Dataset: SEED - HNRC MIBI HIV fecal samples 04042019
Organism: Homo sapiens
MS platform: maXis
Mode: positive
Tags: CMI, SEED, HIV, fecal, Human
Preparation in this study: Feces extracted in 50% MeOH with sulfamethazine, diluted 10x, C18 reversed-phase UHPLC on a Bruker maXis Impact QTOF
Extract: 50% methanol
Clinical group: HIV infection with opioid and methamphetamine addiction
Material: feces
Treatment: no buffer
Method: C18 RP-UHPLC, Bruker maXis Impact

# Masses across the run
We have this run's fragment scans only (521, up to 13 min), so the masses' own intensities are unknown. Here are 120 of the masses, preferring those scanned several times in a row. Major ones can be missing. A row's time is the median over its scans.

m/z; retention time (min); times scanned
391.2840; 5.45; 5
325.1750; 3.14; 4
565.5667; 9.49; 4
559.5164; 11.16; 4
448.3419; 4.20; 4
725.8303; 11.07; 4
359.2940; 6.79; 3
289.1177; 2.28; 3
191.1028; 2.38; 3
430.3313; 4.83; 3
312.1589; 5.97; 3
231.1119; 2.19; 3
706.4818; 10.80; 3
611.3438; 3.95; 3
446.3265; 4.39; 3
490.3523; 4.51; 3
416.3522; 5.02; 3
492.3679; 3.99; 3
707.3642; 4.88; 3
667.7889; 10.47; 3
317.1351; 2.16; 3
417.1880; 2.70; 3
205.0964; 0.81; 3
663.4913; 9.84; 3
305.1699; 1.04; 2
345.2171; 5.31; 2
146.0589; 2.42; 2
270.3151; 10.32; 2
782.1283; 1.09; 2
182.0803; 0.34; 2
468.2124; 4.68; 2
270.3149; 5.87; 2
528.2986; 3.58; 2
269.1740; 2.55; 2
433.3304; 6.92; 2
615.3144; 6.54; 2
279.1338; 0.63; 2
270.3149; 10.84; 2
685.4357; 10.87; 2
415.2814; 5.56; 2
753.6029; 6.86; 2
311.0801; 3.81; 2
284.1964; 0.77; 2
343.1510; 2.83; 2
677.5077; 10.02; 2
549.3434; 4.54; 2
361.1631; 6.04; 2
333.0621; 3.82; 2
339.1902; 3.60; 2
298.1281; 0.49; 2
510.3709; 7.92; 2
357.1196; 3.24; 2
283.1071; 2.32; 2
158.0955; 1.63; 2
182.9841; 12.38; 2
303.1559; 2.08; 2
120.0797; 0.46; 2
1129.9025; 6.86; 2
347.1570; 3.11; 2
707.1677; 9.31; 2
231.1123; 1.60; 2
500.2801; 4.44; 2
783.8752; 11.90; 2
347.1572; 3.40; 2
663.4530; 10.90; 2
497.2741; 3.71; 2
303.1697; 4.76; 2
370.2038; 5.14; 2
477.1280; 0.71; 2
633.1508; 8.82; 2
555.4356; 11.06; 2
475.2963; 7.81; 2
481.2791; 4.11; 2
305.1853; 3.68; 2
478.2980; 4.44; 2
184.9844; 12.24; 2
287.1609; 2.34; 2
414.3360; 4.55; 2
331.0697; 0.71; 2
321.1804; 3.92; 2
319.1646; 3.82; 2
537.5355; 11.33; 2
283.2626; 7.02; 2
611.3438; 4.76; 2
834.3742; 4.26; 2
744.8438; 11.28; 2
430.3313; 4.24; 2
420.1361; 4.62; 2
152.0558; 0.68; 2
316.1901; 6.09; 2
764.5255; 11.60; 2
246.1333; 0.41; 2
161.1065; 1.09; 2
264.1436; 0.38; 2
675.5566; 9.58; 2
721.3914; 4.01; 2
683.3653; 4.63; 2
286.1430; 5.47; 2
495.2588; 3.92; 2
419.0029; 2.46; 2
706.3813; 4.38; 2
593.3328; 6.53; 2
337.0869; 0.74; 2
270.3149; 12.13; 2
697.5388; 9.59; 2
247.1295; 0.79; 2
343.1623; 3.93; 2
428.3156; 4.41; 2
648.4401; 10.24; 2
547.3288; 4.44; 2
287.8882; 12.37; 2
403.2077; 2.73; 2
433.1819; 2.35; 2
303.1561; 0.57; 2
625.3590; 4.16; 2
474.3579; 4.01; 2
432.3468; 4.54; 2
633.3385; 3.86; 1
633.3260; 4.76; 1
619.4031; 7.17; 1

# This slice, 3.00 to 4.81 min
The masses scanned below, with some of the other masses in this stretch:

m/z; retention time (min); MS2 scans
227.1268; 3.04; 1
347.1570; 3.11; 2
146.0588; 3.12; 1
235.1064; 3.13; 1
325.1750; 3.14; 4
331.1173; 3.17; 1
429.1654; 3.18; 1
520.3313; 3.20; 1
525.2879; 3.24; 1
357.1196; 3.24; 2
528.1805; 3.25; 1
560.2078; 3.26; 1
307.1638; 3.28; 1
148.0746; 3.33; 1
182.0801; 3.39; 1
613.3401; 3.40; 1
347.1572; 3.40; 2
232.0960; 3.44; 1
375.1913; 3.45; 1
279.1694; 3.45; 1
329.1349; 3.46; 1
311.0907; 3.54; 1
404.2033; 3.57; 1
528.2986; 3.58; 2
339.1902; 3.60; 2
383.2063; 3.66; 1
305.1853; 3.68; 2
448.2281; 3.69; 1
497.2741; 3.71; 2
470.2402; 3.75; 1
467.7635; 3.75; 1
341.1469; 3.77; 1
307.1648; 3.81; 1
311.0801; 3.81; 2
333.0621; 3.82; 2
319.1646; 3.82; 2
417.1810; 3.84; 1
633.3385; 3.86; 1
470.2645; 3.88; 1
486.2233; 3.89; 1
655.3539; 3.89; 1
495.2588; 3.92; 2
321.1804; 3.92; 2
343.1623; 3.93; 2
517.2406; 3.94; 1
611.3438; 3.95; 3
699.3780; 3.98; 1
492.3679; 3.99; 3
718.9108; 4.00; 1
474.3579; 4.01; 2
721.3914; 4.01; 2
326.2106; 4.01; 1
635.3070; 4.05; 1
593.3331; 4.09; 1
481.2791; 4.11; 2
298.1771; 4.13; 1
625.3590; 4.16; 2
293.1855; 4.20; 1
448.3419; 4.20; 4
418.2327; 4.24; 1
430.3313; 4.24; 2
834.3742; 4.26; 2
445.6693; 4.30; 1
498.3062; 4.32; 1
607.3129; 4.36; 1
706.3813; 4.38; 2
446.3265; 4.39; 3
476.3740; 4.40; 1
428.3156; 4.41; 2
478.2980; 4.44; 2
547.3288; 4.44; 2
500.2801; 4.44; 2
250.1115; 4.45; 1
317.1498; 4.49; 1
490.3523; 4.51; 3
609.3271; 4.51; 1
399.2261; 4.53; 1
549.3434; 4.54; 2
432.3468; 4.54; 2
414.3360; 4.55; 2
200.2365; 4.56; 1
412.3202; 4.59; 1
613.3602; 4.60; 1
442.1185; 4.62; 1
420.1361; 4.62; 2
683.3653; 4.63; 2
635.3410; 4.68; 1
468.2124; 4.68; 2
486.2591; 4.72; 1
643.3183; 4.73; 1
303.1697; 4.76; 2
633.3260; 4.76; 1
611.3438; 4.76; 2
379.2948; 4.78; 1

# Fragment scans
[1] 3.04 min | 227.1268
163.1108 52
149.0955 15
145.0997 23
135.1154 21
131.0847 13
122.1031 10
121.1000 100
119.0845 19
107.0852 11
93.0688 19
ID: C12H19O4+; most likely C12H18O4 as [M+H]+. No structure assigned.
Assigned peaks:
- 163.1108 C11H15O+
- 149.0955 C10H13O+
- 145.0997 C11H13+
- 135.1154 C10H15+
- 131.0847 C10H11+
- 121.1000 C9H13+
- 119.0845 C9H11+
- 107.0852 C8H11+
- 93.0688 C7H9+
Chance of each structure for C12H18O4 [M+H]+:
- 12-hydroxyjasmonic acid, O=C(O)CC1CCC(=O)C1CC=CCCO: 0.16
- 5-[4-(5-oxooxolan-2-yl)butyl]oxolan-2-one, O=C1CCC(CCCCC2CCC(=O)O2)O1: 0.10
- 3-(2-oxo-1-oxaspiro[4.5]decan-4-yl)propanoic acid, O=C(O)CCC1CC(=O)OC12CCCCC2: 0.03
- not listed: 0.71

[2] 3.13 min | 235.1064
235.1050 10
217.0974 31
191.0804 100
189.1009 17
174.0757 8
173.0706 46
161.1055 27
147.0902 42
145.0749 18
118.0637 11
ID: [M+H]+ of C12H14N2O3; best candidate, uncertain: 4-(2-hydroxyethyl)-6,7-dimethyl-1H-quinoxaline-2,3-dione, Cc1cc2[nH]c(=O)c(=O)n(CCO)c2cc1C.
Assigned peaks:
- 235.1050 precursor
- 217.0974 C12H13N2O2+
- 191.0804 C10H11N2O2+
- 189.1009 C11H13N2O+
- 173.0706 C10H9N2O+
- 161.1055 C10H13N2+
- 147.0902 C9H11N2+
- 145.0749 C9H9N2+
- 118.0637 C8H8N+
Chance of each structure for C12H14N2O3 [M+H]+:
- 4-(2-hydroxyethyl)-6,7-dimethyl-1H-quinoxaline-2,3-dione, Cc1cc2[nH]c(=O)c(=O)n(CCO)c2cc1C: 0.58
- not listed: 0.42

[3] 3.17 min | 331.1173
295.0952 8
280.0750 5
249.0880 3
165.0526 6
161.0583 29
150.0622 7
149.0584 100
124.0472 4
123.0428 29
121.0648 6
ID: C18H19O6+; most likely C18H18O6 as [M+H]+. No structure assigned. Likely class: Furanoid lignans.
Assigned peaks:
- 295.0952 C18H15O4+
- 165.0526 C9H9O3+
- 161.0583 C10H9O2+
- 149.0584 C9H9O2+
- 123.0428 C7H7O2+
- 121.0648 C8H9O+
Chance of each structure for C18H18O6 [M+H]+:
- 3,4-bis[(3,4-dihydroxyphenyl)methyl]oxolan-2-one, O=C1OCC(Cc2ccc(O)c(O)c2)C1Cc1ccc(O)c(O)c1: 0.13
- O=C1OCC(Cc2cc(O)cc(O)c2)C1Cc1cc(O)cc(O)c1 (in silico): 0.06
- not listed: 0.81

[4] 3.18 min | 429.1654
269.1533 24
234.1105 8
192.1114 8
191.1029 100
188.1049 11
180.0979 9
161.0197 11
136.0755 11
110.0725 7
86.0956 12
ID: [M+H]+ of C18H21ClN10O; best candidate, uncertain: Nc1nc(Cl)c(N)c(OCC2C=CC(n3cnc4c(NC5CC5)nc(N)nc43)C2)n1. Likely class: Nucleoside and nucleotide analogues.
Assigned peaks:
- 234.1105 C8H17ClN5O+
- 192.1114 C10H14N3O+
- 136.0755 C8H10NO+
- 86.0956 C5H12N+
Chance of each structure for C18H21ClN10O [M+H]+:
- Nc1nc(Cl)c(N)c(OCC2C=CC(n3cnc4c(NC5CC5)nc(N)nc43)C2)n1: 0.51
- Nc1nc(N)c(Cl)c(OCC2C=CC(n3cnc4c(NC5CC5)nc(N)nc43)C2)n1 (in silico): 0.05
- not listed: 0.44

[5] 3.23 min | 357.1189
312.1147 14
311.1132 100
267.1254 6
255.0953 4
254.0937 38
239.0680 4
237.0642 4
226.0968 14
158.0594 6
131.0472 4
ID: Neutral losses: CH2O2 to 311.1132. Candidate ion formulas, none certain: C15H22N2O6P+ 0.13. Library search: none.

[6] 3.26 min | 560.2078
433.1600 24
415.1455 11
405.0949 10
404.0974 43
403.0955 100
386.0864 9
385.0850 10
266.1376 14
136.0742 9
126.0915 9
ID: Low-mass fragments fit 126.0915 C7H12NO+. No confident formula. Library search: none.

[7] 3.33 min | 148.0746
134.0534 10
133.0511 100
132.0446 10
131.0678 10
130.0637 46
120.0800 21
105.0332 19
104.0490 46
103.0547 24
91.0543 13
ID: Formula C9H9NO, ion [M+H]+. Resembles 3-methyl-2-oxindole (CC1C(=O)Nc2ccccc21) but not peak for peak; possibly an isomer. Ambiguous: Cc1c(O)[nH]c2ccccc12 fits too.
Assigned peaks:
- 130.0637 C9H8N+
- 120.0800 C8H10N+
- 105.0332 C7H5O+
- 104.0490 C7H6N+
- 103.0547 C8H7+
- 91.0543 C7H7+

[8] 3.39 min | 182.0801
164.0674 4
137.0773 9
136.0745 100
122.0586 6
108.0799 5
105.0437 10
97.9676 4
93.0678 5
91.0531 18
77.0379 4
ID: Composition C9H12NO3+; not identified further.
Assigned peaks:
- 136.0745 C8H10NO+
- 122.0586 C7H8NO+
- 108.0799 C7H10N+
- 93.0678 C7H9+
- 91.0531 C7H7+
- 77.0379 C6H5+

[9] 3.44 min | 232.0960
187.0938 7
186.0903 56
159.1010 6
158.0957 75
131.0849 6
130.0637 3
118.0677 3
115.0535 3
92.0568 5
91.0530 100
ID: C13H14NO3+; most likely C13H13NO3 as [M+H]+. No structure assigned.
Assigned peaks:
- 186.0903 C12H12NO+
- 158.0957 C11H12N+
- 131.0849 C10H11+
- 91.0530 C7H7+
Chance of each structure for C13H13NO3 [M+H]+:
- O=C(O)C(Cc1ccccc1)N1CC=CC1=O (in silico): 0.09
- O=C(O)C1CCC(=O)N1C=Cc1ccccc1 (in silico): 0.04
- 1-benzyl-3-oxa-8-azabicyclo[3.2.1]octane-2,4-dione, O=C1OC(=O)C2(Cc3ccccc3)CCC1N2: 0.04
- not listed: 0.83

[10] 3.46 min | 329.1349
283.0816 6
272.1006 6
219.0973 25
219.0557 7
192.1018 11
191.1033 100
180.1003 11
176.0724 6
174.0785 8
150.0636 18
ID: No confident formula. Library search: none.

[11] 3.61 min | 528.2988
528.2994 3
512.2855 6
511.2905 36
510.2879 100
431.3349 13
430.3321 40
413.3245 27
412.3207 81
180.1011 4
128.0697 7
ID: C27H46NO7S+; most likely C27H45NO7S as [M+H]+. No structure assigned. Likely class: Steroids and steroid derivatives.
Assigned peaks:
- 528.2994 precursor
- 510.2879 C27H44NO6S+
- 430.3321 C27H44NO3+
- 412.3207 C24H46NO2S+
- 128.0697 C6H10NO2+

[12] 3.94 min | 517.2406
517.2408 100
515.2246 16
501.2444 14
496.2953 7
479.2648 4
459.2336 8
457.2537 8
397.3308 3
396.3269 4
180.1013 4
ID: Best ion formula, uncertain: C26H38NaO9+. Another ion of the same compound would help confirm this.

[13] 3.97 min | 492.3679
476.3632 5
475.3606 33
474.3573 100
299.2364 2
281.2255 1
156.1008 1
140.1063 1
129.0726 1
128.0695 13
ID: C29H50NO5+; most likely C29H49NO5 as [M+H]+. No structure assigned. Likely class: Steroids and steroid derivatives.
Assigned peaks:
- 474.3573 C29H48NO4+
- 128.0695 C6H10NO2+

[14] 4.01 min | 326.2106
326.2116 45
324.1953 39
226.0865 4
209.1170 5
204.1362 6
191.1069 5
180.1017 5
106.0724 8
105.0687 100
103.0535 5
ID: Best ion formula, uncertain: C21H28NO2+.
Assigned peaks:
- 326.2116 precursor
- 226.0865 C14H12NO2+
- 204.1362 C13H18NO+
- 191.1069 C12H15O2+
- 180.1017 C10H14NO2+
- 105.0687 C8H9+
- 103.0535 C8H7+

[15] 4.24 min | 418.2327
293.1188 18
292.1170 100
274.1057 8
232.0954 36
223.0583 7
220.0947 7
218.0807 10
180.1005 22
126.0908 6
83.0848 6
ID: Low-mass fragments fit 83.0848 C6H11+. Candidate ion formulas, none certain: C22H32N3O5+ 0.16. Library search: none.

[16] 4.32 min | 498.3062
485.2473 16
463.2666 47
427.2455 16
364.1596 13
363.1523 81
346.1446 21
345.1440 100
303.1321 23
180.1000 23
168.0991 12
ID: Best ion formula, uncertain: C26H44NO8+. A better scan would help confirm this.

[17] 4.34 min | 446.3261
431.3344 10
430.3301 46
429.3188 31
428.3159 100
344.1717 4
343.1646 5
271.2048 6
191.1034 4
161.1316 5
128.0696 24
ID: Composition C27H44NO4+; not identified further. Likely class: Steroids and steroid derivatives.
Assigned peaks:
- 428.3159 C27H42NO3+
- 271.2048 C19H27O+
- 161.1316 C12H17+
- 128.0696 C6H10NO2+

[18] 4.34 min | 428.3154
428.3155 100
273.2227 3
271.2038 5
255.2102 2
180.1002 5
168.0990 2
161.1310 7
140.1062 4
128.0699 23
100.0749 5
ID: Best ion formula, uncertain: C27H42NO3+. Another ion of the same compound would help confirm this.
Assigned peaks:
- 428.3155 precursor
- 271.2038 C19H27O+
- 255.2102 C19H27+
- 180.1002 C10H14NO2+
- 161.1310 C12H17+
- 140.1062 C8H14NO+
- 128.0699 C6H10NO2+
- 100.0749 C5H10NO+

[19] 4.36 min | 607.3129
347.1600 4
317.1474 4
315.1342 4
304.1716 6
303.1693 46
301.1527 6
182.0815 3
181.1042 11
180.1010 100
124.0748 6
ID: C33H43N4O7+; most likely C33H42N4O7 as [M+H]+. No structure assigned. Likely class: Tetrapyrroles and derivatives.
Assigned peaks:
- 317.1474 C17H21N2O4+
- 303.1693 C17H23N2O3+
- 301.1527 C17H21N2O3+
- 180.1010 C10H14NO2+
- 124.0748 C7H10NO+

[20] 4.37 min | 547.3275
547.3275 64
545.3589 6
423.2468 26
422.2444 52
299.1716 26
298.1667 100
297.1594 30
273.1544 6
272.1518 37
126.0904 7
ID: Best ion formula, uncertain: C32H43N4O4+. A better scan would help confirm this.
Assigned peaks:
- 547.3275 precursor
- 126.0904 C7H12NO+

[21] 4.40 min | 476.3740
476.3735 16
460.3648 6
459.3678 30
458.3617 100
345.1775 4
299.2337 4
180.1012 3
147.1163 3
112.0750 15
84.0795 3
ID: Composition C29H50NO4+; not identified further. Likely class: Steroids and steroid derivatives.
Assigned peaks:
- 476.3735 precursor
- 458.3617 C29H48NO3+
- 299.2337 C21H31O+
- 112.0750 C6H10NO+

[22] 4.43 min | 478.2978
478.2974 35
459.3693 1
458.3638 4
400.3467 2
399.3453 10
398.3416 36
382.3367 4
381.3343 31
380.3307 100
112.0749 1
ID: Best ion formula, uncertain: C27H44NO4S+. Likely class: Steroids and steroid derivatives.
Assigned peaks:
- 478.2974 precursor
- 398.3416 C27H44NO+
- 380.3307 C27H42N+

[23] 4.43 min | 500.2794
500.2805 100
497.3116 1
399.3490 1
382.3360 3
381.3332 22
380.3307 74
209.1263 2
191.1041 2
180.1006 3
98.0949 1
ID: Best ion formula, uncertain: C27H43NNaO4S+.

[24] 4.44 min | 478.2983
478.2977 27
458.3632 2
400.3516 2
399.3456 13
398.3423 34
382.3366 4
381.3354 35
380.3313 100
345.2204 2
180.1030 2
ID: Best ion formula, uncertain: C27H44NO4S+.
Assigned peaks:
- 478.2977 precursor
- 398.3423 C27H44NO+
- 380.3313 C27H42N+

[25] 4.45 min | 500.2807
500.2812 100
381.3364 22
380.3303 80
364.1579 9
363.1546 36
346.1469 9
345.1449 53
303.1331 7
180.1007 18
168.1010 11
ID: Best ion formula, uncertain: C27H43NNaO4S+. A better scan would help confirm this.

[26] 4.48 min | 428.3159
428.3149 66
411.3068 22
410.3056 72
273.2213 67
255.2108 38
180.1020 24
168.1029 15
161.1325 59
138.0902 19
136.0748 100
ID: Composition C27H42NO3+; not identified further. Likely class: Steroids and steroid derivatives.
Assigned peaks:
- 428.3149 precursor
- 410.3056 C27H40NO2+
- 273.2213 C19H29O+
- 255.2108 C19H27+
- 180.1020 C10H14NO2+
- 161.1325 C12H17+
- 138.0902 C8H12NO+
- 136.0748 C8H10NO+

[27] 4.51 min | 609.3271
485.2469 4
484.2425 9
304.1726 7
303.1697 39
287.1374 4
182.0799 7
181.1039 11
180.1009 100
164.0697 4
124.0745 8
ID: C33H45N4O7+; most likely C33H44N4O7 as [M+H]+. No structure assigned.
Assigned peaks:
- 287.1374 C16H19N2O3+
- 182.0799 C9H12NO3+
- 180.1009 C10H14NO2+
- 164.0697 C9H10NO2+
- 124.0745 C7H10NO+

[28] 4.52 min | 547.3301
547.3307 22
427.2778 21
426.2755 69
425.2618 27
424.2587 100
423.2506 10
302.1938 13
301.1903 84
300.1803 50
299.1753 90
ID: C32H43N4O4+; most likely C32H42N4O4 as [M+H]+. No structure assigned. Likely class: Tetrapyrroles and derivatives.
Assigned peaks:
- 547.3307 precursor
- 423.2506 C27H35O4+

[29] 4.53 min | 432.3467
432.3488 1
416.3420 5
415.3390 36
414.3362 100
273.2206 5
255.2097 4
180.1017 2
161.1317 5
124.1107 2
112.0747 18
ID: Tentatively CC1CNC2C(C)C3C(CC4C5CCC6CC(O)CCC6(C)C5CCC43C)OC2(O)C1 or a related isomer (C27H45NO3, [M+H]+). Likely class: Steroids and steroid derivatives.
Assigned peaks:
- 432.3488 precursor
- 414.3362 C27H44NO2+
- 273.2206 C19H29O+
- 161.1317 C12H17+
- 112.0747 C6H10NO+
Chance of each structure for C27H45NO3 [M+H]+:
- CC1CNC2C(C)C3C(CC4C5CCC6CC(O)CCC6(C)C5CCC43C)OC2(O)C1: 0.35
- CC1CNC2(CC1O)OC1CC3C4CCC5CC(O)CCC5(C)C4CCC3(C)C1C2C: 0.06
- Peimine, CC1CCC2N(C1)CC1C3CC4C(CC(O)C5CC(O)CCC54C)C3CCC1C2(C)O: 0.03
- not listed: 0.56

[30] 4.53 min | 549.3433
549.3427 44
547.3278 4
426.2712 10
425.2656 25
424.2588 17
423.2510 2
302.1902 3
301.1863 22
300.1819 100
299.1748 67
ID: C32H45N4O4+; most likely C32H44N4O4 as [M+H]+. No structure assigned. Likely class: Tetrapyrroles and derivatives. A better scan would help confirm this.
Assigned peaks:
- 549.3427 precursor
- 425.2656 C27H37O4+

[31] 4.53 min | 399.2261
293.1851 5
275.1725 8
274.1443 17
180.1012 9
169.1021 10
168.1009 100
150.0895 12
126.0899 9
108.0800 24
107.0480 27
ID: C23H31N2O4+; most likely C23H30N2O4 as [M+H]+. No structure assigned.
Assigned peaks:
- 293.1851 C16H25N2O3+
- 275.1725 C16H23N2O2+
- 274.1443 C16H20NO3+
- 180.1012 C10H14NO2+
- 168.1009 C9H14NO2+
- 150.0895 C9H12NO+
- 126.0899 C7H12NO+
- 108.0800 C7H10N+
- 107.0480 C7H7O+

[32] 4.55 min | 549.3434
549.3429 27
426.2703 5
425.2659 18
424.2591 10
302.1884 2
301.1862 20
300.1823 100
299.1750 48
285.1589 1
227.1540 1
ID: C32H45N4O4+; most likely C32H44N4O4 as [M+H]+. No structure assigned. Likely class: Tetrapyrroles and derivatives. A better scan would help confirm this.
Assigned peaks:
- 549.3429 precursor
- 425.2659 C27H37O4+

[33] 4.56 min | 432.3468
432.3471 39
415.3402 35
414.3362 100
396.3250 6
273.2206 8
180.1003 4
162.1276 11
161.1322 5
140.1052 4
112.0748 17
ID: Tentatively CC1CNC2C(C)C3C(CC4C5CCC6CC(O)CCC6(C)C5CCC43C)OC2(O)C1 or a related isomer (C27H45NO3, [M+H]+). Likely class: Steroids and steroid derivatives.
Assigned peaks:
- 432.3471 precursor
- 414.3362 C27H44NO2+
- 396.3250 C27H42NO+
- 273.2206 C19H29O+
- 180.1003 C10H14NO2+
- 162.1276 C11H16N+
- 161.1322 C12H17+
- 140.1052 C8H14NO+
- 112.0748 C6H10NO+
Chance of each structure for C27H45NO3 [M+H]+:
- CC1CNC2C(C)C3C(CC4C5CCC6CC(O)CCC6(C)C5CCC43C)OC2(O)C1: 0.35
- CC1CNC2(CC1O)OC1CC3C4CCC5CC(O)CCC5(C)C4CCC3(C)C1C2C: 0.06
- Peimine, CC1CCC2N(C1)CC1C3CC4C(CC(O)C5CC(O)CCC54C)C3CCC1C2(C)O: 0.03
- not listed: 0.56

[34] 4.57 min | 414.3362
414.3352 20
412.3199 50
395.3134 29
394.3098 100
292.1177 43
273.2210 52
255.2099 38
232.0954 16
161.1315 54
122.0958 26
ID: Elutes with scan 29, and the two masses fit one molecule, C27H45NO3, as [M+H]+ there and [M+H-H2O]+ here. So this ion is probably C27H44NO2+.

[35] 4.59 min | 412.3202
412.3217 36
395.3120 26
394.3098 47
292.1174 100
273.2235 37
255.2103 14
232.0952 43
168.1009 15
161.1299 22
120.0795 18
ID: Best ion formula, uncertain: C27H42NO2+.

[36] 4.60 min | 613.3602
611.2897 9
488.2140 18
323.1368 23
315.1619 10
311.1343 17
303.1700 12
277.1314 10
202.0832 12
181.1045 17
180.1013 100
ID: C33H49N4O7+; most likely C33H48N4O7 as [M+H]+. No structure assigned. A better scan would help confirm this.
Assigned peaks:
- 323.1368 C19H19N2O3+
- 315.1619 C13H23N4O5+
- 277.1314 C18H17N2O+
- 180.1013 C10H14NO2+

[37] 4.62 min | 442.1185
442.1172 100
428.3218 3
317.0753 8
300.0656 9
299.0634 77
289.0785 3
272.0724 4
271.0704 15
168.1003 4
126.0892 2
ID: [M+Na]+ of C20H19F2N3O5, probably Dolutegravir, CC1CCOC2Cn3cc(C(=O)NCc4ccc(F)cc4F)c(=O)c(O)c3C(=O)N12.
Assigned peaks:
- 442.1172 precursor
- 168.1003 C9H14NO2+
Chance of each structure for C20H19F2N3O5 [M+Na]+:
- Dolutegravir, CC1CCOC2Cn3cc(C(=O)NCc4ccc(F)cc4F)c(=O)c(O)c3C(=O)N12: 0.85
- not listed: 0.15

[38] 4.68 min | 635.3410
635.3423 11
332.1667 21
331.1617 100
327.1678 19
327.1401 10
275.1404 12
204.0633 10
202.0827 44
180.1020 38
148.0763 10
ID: Comes out with scan 36, and together they fit one molecule, C33H48N4O7, as [M+H]+ there and [M+Na]+ here. That would make the ion C33H48N4NaO7+.
Assigned peaks:
- 635.3423 precursor
- 180.1020 C10H14NO2+

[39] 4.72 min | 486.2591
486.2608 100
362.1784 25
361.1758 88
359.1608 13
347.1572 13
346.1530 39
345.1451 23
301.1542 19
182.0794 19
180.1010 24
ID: C26H36N3O6+; most likely C26H35N3O6 as [M+H]+. No structure assigned.
Assigned peaks:
- 486.2608 precursor
- 301.1542 C17H21N2O3+
- 182.0794 C9H12NO3+
- 180.1010 C10H14NO2+

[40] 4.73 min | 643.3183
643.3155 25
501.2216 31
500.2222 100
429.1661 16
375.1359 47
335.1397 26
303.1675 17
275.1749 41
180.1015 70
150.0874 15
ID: Best ion formula, uncertain: C33H47N4O7S+. A better scan would help confirm this.
Assigned peaks:
- 643.3155 precursor
- 303.1675 C17H23N2O3+
- 180.1015 C10H14NO2+

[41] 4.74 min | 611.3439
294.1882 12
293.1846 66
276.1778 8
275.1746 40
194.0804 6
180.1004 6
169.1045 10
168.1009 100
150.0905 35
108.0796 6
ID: Best ion formula, uncertain: C33H47N4O7+.
Assigned peaks:
- 293.1846 C16H25N2O3+
- 275.1746 C16H23N2O2+
- 194.0804 C10H12NO3+
- 180.1004 C10H14NO2+
- 168.1009 C9H14NO2+
- 150.0905 C9H12NO+
- 108.0796 C7H10N+

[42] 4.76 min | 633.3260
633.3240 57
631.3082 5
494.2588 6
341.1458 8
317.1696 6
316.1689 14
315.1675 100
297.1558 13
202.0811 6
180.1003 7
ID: C33H46N4NaO7+; most likely C33H46N4O7 as [M+Na]+. No structure assigned. Likely class: Tetrapyrroles and derivatives. Another ion of the same compound would help confirm this.
Assigned peaks:
- 633.3240 precursor
- 180.1003 C10H14NO2+

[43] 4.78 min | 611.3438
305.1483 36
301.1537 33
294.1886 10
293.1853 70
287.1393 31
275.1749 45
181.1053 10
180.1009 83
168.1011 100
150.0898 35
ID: Appears at about the same time as scan 42, and together they fit one molecule, C33H46N4O7, as [M+Na]+ there and [M+H]+ here. The ion is then C33H47N4O7+.
Assigned peaks:
- 305.1483 C16H21N2O4+
- 301.1537 C17H21N2O3+
- 293.1853 C16H25N2O3+
- 275.1749 C16H23N2O2+
- 180.1009 C10H14NO2+
- 168.1011 C9H14NO2+
- 150.0898 C9H12NO+

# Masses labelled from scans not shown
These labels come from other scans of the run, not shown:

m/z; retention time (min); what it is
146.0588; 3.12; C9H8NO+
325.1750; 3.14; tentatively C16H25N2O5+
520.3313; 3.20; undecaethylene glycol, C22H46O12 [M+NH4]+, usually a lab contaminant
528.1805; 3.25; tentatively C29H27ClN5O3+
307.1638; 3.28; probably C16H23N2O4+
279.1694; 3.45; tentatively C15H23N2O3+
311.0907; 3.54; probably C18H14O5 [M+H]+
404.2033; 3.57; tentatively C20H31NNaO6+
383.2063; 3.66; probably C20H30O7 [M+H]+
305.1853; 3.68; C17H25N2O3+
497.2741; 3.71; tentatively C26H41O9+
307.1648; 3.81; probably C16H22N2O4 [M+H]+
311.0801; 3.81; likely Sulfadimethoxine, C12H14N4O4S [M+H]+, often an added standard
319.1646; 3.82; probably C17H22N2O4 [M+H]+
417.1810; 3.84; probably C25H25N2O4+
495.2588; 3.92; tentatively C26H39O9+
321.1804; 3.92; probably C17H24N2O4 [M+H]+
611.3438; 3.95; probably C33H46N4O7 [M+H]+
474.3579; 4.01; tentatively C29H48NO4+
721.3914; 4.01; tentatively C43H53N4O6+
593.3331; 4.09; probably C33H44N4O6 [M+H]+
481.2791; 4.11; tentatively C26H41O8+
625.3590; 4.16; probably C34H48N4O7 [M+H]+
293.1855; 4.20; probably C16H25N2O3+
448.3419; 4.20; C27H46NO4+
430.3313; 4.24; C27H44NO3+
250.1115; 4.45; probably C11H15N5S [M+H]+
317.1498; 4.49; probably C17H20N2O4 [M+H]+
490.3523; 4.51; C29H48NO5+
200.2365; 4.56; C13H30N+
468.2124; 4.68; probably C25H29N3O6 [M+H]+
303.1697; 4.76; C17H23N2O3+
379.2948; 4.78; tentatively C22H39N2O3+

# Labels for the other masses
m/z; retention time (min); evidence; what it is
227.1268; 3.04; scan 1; probably C12H18O4 [M+H]+
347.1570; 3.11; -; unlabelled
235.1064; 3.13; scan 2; tentatively 4-(2-hydroxyethyl)-6,7-dimethyl-1H-quinoxaline-2,3-dione, C12H14N2O3 [M+H]+
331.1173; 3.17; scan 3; probably C18H18O6 [M+H]+
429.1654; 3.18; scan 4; tentatively Nc1nc(Cl)c(N)c(OCC2C=CC(n3cnc4c(NC5CC5)nc(N)nc43)C2)n1, C18H21ClN10O [M+H]+
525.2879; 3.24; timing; probably [M+Na]+ of the molecule that gives 520.3313 (undecaethylene glycol), usually a lab contaminant
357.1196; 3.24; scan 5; unlabelled
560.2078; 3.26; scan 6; unlabelled
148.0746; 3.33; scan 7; tentatively 3-methyl-2-oxindole or an isomer, C9H9NO [M+H]+
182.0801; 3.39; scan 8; C9H12NO3+
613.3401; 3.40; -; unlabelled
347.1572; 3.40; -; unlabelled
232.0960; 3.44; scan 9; probably C13H13NO3 [M+H]+
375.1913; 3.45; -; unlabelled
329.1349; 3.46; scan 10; unlabelled
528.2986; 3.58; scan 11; probably C27H45NO7S [M+H]+
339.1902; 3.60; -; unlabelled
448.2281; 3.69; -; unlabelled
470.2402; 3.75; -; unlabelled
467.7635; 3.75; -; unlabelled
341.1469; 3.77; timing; probably [M+Na]+ of the molecule that gives 319.1646 (C17H22N2O4)
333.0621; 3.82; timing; probably [M+Na]+ of the molecule that gives 311.0801 (likely Sulfadimethoxine), often an added standard
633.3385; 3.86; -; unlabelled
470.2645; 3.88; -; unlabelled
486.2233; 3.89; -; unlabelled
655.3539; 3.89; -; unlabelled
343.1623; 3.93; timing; probably [M+Na]+ of the molecule that gives 321.1804 (C17H24N2O4)
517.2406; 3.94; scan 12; tentatively C26H38NaO9+
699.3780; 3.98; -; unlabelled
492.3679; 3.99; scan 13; probably C29H49NO5 [M+H]+
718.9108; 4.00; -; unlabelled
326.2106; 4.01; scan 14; tentatively C21H28NO2+
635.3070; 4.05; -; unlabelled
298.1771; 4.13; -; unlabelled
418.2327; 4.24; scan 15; unlabelled
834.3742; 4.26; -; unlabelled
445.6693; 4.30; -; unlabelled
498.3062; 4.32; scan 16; tentatively C26H44NO8+
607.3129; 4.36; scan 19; probably C33H42N4O7 [M+H]+
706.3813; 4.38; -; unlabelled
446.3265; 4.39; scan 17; C27H44NO4+
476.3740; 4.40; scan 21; C29H50NO4+
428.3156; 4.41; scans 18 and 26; tentatively C27H42NO3+
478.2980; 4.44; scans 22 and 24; tentatively C27H44NO4S+
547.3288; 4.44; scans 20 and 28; probably C32H42N4O4 [M+H]+
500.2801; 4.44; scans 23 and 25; tentatively C27H43NNaO4S+
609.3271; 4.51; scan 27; probably C33H44N4O7 [M+H]+
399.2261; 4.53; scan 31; probably C23H30N2O4 [M+H]+
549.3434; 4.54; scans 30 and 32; probably C32H44N4O4 [M+H]+
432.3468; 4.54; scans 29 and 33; tentatively CC1CNC2C(C)C3C(CC4C5CCC6CC(O)CCC6(C)C5CCC43C)OC2(O)C1 or an isomer, C27H45NO3 [M+H]+
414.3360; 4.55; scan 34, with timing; probably [M+H-H2O]+ of the molecule that gives 432.3468 (C27H45NO3)
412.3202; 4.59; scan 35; tentatively C27H42NO2+
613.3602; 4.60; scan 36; probably C33H48N4O7 [M+H]+
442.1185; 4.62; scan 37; likely Dolutegravir, C20H19F2N3O5 [M+Na]+
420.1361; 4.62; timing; probably [M+H]+ of the molecule that gives 442.1185 (likely Dolutegravir)
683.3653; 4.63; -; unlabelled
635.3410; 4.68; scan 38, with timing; probably [M+Na]+ of the molecule that gives 613.3602 (C33H48N4O7)
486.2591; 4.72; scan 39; probably C26H35N3O6 [M+H]+
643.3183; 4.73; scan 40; tentatively C33H47N4O7S+
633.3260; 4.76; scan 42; probably C33H46N4O7 [M+Na]+
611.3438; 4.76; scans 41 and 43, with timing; probably [M+H]+ of the molecule that gives 633.3260 (C33H46N4O7)

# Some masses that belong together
- At 3.20 min, 2 masses probably come from one molecule, undecaethylene glycol (C22H46O12), usually a lab contaminant: 520.3313 [M+NH4]+ and 525.2879 [M+Na]+.
- At 3.81 min, 2 masses probably come from one molecule, likely Sulfadimethoxine (C12H14N4O4S), often an added standard: 311.0801 [M+H]+ and 333.0621 [M+Na]+.
- At 3.82 min, 2 masses probably come from one molecule, C17H22N2O4: 319.1646 [M+H]+ and 341.1469 [M+Na]+.
- At 3.92 min, 2 masses probably come from one molecule, C17H24N2O4: 321.1804 [M+H]+ and 343.1623 [M+Na]+.
- At 4.54 min, 2 masses probably come from one molecule, tentatively CC1CNC2C(C)C3C(CC4C5CCC6CC(O)CCC6(C)C5CCC43C)OC2(O)C1 or an isomer (C27H45NO3): 432.3468 [M+H]+ and 414.3360 [M+H-H2O]+.
- At 4.60 min, 2 masses probably come from one molecule, C33H48N4O7: 613.3602 [M+H]+ and 635.3410 [M+Na]+.
- At 4.62 min, 2 masses probably come from one molecule, likely Dolutegravir (C20H19F2N3O5): 442.1185 [M+Na]+ and 420.1361 [M+H]+.
- At 4.76 min, 2 masses probably come from one molecule, C33H46N4O7: 633.3260 [M+Na]+ and 611.3438 [M+H]+.